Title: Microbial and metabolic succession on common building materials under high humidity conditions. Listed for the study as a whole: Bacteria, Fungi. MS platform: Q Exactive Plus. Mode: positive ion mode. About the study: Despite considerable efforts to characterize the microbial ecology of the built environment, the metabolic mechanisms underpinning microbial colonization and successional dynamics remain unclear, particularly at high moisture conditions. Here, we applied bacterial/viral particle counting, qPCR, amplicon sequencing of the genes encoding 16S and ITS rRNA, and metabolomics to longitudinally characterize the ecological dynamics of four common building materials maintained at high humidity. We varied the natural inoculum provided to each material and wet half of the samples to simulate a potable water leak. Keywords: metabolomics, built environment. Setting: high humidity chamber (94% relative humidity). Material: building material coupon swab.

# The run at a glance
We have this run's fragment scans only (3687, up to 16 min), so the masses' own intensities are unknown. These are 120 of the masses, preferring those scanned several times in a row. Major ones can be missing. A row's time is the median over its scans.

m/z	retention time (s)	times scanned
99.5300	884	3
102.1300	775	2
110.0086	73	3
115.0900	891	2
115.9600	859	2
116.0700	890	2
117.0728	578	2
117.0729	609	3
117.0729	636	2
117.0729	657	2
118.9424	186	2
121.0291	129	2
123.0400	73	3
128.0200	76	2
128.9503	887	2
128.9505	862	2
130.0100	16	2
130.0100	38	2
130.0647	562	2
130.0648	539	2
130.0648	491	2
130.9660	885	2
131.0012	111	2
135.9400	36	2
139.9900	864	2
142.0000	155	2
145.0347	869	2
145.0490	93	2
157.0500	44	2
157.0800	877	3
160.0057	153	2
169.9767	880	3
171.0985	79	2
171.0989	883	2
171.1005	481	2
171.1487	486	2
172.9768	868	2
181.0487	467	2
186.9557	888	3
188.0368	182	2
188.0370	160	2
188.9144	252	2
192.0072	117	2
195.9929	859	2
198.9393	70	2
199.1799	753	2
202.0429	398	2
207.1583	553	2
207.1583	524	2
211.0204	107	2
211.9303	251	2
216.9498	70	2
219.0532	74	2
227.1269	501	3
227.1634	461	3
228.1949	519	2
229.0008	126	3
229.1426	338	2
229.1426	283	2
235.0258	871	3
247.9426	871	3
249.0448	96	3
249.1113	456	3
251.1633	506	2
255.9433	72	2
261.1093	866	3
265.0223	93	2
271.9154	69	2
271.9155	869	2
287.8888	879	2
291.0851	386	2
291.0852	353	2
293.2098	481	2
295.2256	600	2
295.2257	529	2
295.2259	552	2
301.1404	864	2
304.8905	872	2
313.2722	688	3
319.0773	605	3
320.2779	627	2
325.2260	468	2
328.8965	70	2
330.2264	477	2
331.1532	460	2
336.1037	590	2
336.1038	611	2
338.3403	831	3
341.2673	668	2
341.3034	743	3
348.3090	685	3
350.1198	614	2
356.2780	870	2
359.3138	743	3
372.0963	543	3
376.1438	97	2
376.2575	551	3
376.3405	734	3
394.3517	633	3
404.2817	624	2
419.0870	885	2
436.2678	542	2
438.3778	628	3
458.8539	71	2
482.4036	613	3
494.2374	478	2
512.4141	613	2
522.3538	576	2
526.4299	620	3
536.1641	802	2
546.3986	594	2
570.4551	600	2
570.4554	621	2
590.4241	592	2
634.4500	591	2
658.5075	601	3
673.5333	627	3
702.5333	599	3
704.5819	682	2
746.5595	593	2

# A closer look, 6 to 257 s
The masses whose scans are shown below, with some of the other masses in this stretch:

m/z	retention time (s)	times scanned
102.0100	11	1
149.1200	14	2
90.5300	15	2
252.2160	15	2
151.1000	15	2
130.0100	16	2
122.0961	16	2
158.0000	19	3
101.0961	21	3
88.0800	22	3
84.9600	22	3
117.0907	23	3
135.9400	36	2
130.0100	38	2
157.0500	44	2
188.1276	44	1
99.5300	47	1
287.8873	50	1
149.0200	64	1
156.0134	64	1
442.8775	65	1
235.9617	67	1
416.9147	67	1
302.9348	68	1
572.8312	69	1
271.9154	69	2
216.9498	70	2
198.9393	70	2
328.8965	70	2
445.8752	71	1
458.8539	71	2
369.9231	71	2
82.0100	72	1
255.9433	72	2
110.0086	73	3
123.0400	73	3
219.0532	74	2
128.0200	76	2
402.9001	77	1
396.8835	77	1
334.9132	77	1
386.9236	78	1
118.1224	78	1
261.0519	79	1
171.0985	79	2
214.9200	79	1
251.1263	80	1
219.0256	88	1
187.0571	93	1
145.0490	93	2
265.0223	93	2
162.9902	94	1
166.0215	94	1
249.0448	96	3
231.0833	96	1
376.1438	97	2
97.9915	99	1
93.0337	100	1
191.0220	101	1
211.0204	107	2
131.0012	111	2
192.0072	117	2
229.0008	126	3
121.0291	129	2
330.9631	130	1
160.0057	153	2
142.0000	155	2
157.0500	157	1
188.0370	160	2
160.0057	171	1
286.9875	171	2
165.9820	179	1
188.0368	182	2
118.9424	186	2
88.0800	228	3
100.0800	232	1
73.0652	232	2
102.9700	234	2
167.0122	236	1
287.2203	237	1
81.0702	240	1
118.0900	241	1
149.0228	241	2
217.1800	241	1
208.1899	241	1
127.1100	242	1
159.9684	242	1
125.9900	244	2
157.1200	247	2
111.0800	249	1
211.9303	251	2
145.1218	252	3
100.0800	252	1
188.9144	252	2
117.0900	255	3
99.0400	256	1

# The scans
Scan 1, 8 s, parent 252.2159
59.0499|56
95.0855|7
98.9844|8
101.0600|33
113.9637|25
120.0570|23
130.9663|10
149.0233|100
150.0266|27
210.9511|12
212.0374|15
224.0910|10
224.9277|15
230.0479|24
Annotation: No formula scored well. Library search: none.

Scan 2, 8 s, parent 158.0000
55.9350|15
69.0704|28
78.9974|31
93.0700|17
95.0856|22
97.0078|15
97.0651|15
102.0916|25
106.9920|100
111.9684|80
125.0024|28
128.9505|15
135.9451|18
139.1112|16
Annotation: No formula scored well. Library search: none.

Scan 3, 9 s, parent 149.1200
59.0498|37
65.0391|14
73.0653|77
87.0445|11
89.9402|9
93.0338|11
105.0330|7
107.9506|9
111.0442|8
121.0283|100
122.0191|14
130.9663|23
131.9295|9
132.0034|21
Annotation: No formula scored well. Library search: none.

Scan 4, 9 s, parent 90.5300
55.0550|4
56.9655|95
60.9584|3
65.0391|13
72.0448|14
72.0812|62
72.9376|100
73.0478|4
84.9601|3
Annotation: No formula scored well. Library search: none.

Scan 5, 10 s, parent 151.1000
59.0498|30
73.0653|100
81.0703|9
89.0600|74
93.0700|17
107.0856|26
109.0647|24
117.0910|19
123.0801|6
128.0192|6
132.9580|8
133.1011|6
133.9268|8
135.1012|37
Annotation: By mass alone: 107.0856 C8H11+, 93.0700 C7H9+, 81.0703 C6H9+. No formula scored well. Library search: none.

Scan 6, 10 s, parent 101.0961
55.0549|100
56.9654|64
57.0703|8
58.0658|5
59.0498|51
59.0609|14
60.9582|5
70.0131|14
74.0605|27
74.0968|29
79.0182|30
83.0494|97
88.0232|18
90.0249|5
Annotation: Ion formula probably C6H13O+. A better scan would help confirm this. Some main peaks are unassigned, so the spectrum may be mixed.

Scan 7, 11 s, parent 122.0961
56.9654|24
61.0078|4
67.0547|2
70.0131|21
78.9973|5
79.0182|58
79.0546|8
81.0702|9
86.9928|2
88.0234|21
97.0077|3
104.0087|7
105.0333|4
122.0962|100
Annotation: The ion is C8H12N+. A better scan would help confirm this.

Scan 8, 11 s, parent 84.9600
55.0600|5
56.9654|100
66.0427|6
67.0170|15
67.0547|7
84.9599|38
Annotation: Neutral losses: CO to 56.9654. No formula scored well. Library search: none.

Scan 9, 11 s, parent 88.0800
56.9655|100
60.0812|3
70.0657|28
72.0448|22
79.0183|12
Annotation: No formula scored well. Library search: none.

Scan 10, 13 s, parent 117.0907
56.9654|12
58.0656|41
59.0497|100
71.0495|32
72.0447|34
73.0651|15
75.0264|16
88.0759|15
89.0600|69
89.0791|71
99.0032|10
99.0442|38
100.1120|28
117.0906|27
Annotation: Ion formula probably C6H13O2+.

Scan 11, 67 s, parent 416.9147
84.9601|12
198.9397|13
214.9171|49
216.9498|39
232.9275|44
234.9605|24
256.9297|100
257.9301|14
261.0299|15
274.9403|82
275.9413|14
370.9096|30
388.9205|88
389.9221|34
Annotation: Likely inorganic or metal-containing ion.

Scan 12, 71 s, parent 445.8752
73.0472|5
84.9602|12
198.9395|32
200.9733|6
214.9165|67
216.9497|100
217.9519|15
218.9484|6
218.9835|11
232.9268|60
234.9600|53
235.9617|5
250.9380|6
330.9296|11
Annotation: Likely inorganic or metal-containing ion.

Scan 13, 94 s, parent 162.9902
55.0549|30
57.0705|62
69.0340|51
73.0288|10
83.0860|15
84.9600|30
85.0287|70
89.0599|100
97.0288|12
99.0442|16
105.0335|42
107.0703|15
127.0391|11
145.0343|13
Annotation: No formula scored well. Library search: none.

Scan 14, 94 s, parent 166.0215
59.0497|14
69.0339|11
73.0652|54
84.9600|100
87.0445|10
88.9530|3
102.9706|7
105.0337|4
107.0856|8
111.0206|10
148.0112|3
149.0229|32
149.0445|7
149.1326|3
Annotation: No formula scored well. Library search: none.

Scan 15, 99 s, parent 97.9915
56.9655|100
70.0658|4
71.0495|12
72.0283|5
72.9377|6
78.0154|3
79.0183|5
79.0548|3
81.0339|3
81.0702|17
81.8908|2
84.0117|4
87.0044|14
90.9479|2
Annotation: No formula scored well. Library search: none.

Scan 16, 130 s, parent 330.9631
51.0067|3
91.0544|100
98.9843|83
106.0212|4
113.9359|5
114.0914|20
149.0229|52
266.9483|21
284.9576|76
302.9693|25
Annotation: Neutral losses: CO to 302.9693, CH2O2 to 284.9576, CH2O2 + H2O to 266.9483. By mass alone: 91.0544 C7H7+. Commonly read as 91.0544 (benzyl or tropylium), though other structures fit. No formula scored well. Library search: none.

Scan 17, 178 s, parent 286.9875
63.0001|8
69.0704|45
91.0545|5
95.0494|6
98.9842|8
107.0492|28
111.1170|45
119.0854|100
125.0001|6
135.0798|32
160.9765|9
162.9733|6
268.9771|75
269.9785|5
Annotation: Neutral losses: H2O to 268.9771. By mass alone: 69.0704 C5H9+. Formula candidates: C9H13BrNaO4+, score 0.34. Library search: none.

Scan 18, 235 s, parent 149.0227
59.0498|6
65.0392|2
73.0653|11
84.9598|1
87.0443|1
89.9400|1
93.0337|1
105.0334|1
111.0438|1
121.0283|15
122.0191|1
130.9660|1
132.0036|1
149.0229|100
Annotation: The ion is C8H5O3+. A better scan would help confirm this.

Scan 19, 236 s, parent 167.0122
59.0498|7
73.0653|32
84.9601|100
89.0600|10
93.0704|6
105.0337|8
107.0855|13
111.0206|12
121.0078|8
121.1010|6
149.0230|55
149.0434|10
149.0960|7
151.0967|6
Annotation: By mass alone: 59.0498 C3H7O+. No formula scored well. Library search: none.

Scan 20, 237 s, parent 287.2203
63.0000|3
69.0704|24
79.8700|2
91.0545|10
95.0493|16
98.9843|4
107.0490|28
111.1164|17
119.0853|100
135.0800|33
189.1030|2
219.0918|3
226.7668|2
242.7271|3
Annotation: [M+H]+ of C16H30O4, probably 2,2,4-Trimethyl-1,3-pentadienol diisobutyrate, CC(C)C(=O)OCC(C)(C)C(OC(=O)C(C)C)C(C)C.
Peaks:
- 69.0704 = C5H9+
- 91.0545 = C7H7+
- 95.0493 = C6H7O+
- 107.0490 = C7H7O+
- 111.1164 = C8H15+
- 119.0853 = C9H11+
- 135.0800 = C9H11O+
Structure candidates for C16H30O4 [M+H]+, most likely first:
- 2,2,4-Trimethyl-1,3-pentadienol diisobutyrate, CC(C)C(=O)OCC(C)(C)C(OC(=O)C(C)C)C(C)C (0.81)
- other (0.19)

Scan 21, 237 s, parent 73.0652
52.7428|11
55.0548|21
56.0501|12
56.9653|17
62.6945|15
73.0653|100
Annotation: The ion is C4H9O+. A better scan would help confirm this.

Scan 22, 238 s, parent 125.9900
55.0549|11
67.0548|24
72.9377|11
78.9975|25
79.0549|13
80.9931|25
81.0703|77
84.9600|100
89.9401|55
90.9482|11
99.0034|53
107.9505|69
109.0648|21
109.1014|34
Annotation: No formula scored well. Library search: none.

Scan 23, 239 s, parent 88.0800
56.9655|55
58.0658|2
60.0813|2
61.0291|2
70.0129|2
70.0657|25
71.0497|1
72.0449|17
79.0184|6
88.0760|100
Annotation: No formula scored well. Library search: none.

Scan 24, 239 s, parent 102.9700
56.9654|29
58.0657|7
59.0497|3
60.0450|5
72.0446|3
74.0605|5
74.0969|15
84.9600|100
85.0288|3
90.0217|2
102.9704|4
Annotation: Likely inorganic or metal-containing ion. A better scan would help confirm this.

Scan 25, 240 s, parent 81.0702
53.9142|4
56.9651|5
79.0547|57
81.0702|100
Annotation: The ion is C6H9+. A better scan would help confirm this.

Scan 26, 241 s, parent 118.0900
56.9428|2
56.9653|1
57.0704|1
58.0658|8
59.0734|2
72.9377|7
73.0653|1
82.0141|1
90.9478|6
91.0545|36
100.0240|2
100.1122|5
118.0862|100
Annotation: No formula scored well. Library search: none.

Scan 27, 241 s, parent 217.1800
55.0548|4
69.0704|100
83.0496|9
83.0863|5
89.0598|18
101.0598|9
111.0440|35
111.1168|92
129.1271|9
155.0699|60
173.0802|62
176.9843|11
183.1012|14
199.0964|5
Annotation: Likely formula C12H24O3 ([M+H]+, ion C12H25O3+).
Peaks:
- 69.0704 = C5H9+
- 83.0496 = C5H7O+
- 83.0863 = C6H11+
- 101.0598 = C5H9O2+
- 111.1168 = C8H15+
- 129.1271 = C8H17O+ (C4H8O2 lost)
Structure candidates for C12H24O3 [M+H]+, most likely first:
- CC(C)C(=O)OCC(C)(C)C(O)C(C)C (0.27)
- (1-hydroxy-2,2,4-trimethylpentan-3-yl) 2-methylpropanoate, CC(C)C(=O)OC(C(C)C)C(C)(C)CO (0.05)
- 3-hydroxy-2,4,4-trimethylpentyl 2-methylpropanoate, CC(C)C(=O)OCC(C)C(O)C(C)(C)C (0.03)
- other (0.65)

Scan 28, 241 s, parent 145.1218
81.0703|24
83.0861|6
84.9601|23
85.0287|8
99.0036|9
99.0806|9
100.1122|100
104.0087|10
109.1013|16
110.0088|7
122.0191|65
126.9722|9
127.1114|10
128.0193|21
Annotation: Likely formula C8H16O2 ([M+H]+, ion C8H17O2+). Some main peaks are unassigned, so the spectrum may be mixed.

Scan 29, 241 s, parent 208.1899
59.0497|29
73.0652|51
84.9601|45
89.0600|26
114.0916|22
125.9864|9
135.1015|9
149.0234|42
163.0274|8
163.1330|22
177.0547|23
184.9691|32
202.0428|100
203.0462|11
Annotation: Ion formula probably C10H26NO3+. A better scan would help confirm this. Some main peaks are unassigned, so the spectrum may be mixed.

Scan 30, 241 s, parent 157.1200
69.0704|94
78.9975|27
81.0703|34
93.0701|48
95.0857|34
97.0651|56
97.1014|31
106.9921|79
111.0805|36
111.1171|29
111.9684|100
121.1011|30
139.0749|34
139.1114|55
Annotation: The ion is C9H17O2+.
Peaks:
- 69.0704 = C5H9+ (C4H8O2 lost)
- 81.0703 = C6H9+ (C3H8O2 lost)
- 93.0701 = C7H9+
- 95.0857 = C7H11+ (C2H6O2 lost)
- 97.0651 = C6H9O+ (C3H8O lost)
- 97.1014 = C7H13+ (C2H4O2 lost)
- 111.0805 = C7H11O+ (C2H6O lost)
- 111.1171 = C8H15+ (CH2O2 lost)
- 121.1011 = C9H13+ (2 H2O lost)
- 139.1114 = C9H15O+ (H2O lost)

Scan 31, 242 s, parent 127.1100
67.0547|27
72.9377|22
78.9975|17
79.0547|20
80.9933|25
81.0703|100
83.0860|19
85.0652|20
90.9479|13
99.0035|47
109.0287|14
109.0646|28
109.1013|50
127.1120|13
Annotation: Likely formula C8H14O ([M+H]+, ion C8H15O+).
Peaks:
- 67.0547 = C5H7+ (C3H8O lost)
- 79.0547 = C6H7+
- 81.0703 = C6H9+ (C2H6O lost)
- 83.0860 = C6H11+ (C2H4O lost)
- 85.0652 = C5H9O+ (C3H6 lost)
- 109.1013 = C8H13+ (H2O lost)
- 127.1120 = C8H15O+ precursor

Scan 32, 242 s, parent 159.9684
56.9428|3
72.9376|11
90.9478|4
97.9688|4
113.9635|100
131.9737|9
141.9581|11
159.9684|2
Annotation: Likely inorganic or metal-containing ion.

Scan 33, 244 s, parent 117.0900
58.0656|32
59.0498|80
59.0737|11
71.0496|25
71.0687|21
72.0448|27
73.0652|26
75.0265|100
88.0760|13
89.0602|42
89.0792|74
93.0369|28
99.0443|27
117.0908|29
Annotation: The ion is C6H13O2+. Some main peaks are unassigned, so the spectrum may be mixed.

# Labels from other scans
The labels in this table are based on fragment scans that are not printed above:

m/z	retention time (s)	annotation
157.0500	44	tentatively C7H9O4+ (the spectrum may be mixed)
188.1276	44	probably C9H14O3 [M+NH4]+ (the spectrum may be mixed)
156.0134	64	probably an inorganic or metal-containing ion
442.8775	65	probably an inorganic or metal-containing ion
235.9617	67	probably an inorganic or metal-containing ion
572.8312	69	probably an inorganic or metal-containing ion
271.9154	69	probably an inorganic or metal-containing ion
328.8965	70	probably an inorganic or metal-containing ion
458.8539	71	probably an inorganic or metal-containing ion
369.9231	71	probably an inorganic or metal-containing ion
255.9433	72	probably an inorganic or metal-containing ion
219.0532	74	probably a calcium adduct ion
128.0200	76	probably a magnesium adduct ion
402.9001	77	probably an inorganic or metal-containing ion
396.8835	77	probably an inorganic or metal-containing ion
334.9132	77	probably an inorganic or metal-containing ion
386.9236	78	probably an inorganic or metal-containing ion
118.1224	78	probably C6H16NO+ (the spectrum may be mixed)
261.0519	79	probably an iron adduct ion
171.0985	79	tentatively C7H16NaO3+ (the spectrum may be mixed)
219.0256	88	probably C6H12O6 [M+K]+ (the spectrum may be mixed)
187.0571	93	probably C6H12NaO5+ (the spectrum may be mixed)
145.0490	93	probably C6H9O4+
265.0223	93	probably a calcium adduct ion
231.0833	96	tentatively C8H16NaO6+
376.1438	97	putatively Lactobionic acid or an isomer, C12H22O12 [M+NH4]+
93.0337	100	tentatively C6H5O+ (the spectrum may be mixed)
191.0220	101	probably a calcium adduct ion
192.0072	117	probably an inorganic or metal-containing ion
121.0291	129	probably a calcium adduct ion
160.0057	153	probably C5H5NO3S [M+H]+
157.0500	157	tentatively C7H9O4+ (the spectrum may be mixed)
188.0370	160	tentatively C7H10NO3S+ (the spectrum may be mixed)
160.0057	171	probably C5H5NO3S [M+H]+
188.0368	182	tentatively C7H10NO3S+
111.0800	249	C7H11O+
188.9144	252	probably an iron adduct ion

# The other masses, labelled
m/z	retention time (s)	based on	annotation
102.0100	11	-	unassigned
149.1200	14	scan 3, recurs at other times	unassigned (perhaps background, or a peak's tail)
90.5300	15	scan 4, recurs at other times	unassigned (perhaps background, or a peak's tail)
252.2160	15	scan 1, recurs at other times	unassigned (perhaps background, or a peak's tail)
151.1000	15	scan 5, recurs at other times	unassigned (perhaps background, or a peak's tail)
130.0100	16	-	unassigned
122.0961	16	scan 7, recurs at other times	probably C8H12N+ (perhaps background, or a peak's tail)
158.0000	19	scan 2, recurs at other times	unassigned (perhaps background, or a peak's tail)
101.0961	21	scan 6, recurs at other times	tentatively C6H13O+ (the spectrum may be mixed) (perhaps background, or a peak's tail)
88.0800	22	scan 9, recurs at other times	unassigned (perhaps background, or a peak's tail)
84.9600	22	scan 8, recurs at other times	unassigned (perhaps background, or a peak's tail)
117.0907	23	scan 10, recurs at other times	tentatively C6H13O2+ (perhaps background, or a peak's tail)
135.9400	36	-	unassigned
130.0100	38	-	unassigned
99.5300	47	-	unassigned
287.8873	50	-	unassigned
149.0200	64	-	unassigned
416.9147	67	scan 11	probably an inorganic or metal-containing ion
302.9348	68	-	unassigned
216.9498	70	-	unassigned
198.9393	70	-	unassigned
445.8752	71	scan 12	probably an inorganic or metal-containing ion
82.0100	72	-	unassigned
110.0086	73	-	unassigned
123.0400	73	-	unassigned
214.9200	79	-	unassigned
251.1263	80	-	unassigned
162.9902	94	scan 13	unassigned
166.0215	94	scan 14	unassigned
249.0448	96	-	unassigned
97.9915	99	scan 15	unassigned
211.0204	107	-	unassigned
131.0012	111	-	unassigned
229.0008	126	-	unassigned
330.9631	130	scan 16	unassigned
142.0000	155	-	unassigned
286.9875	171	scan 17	unassigned
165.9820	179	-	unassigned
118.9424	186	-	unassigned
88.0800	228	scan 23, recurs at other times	unassigned (perhaps background, or a peak's tail)
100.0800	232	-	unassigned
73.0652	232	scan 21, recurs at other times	probably C4H9O+ (perhaps background, or a peak's tail)
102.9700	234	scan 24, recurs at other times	probably an inorganic or metal-containing ion (perhaps background, or a peak's tail)
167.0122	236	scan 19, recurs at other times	unassigned (perhaps background, or a peak's tail)
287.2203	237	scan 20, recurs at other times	likely 2,2,4-Trimethyl-1,3-pentadienol diisobutyrate, C16H30O4 [M+H]+, usually a lab contaminant (perhaps background, or a peak's tail)
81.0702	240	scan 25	probably C6H9+
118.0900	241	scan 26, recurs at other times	unassigned (perhaps background, or a peak's tail)
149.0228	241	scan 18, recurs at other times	probably C8H5O3+ (perhaps background, or a peak's tail)
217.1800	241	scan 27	probably C12H24O3 [M+H]+
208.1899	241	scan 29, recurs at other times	tentatively C10H26NO3+ (the spectrum may be mixed) (perhaps background, or a peak's tail)
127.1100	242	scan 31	probably C8H14O [M+H]+
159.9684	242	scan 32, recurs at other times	probably an inorganic or metal-containing ion (perhaps background, or a peak's tail)
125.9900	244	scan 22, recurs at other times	unassigned (perhaps background, or a peak's tail)
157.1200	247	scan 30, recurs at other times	C9H17O2+ (perhaps background, or a peak's tail)
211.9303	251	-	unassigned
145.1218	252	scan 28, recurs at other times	probably C8H16O2 [M+H]+ (the spectrum may be mixed) (perhaps background, or a peak's tail)
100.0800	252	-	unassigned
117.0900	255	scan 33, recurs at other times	probably C6H13O2+ (the spectrum may be mixed) (perhaps background, or a peak's tail)
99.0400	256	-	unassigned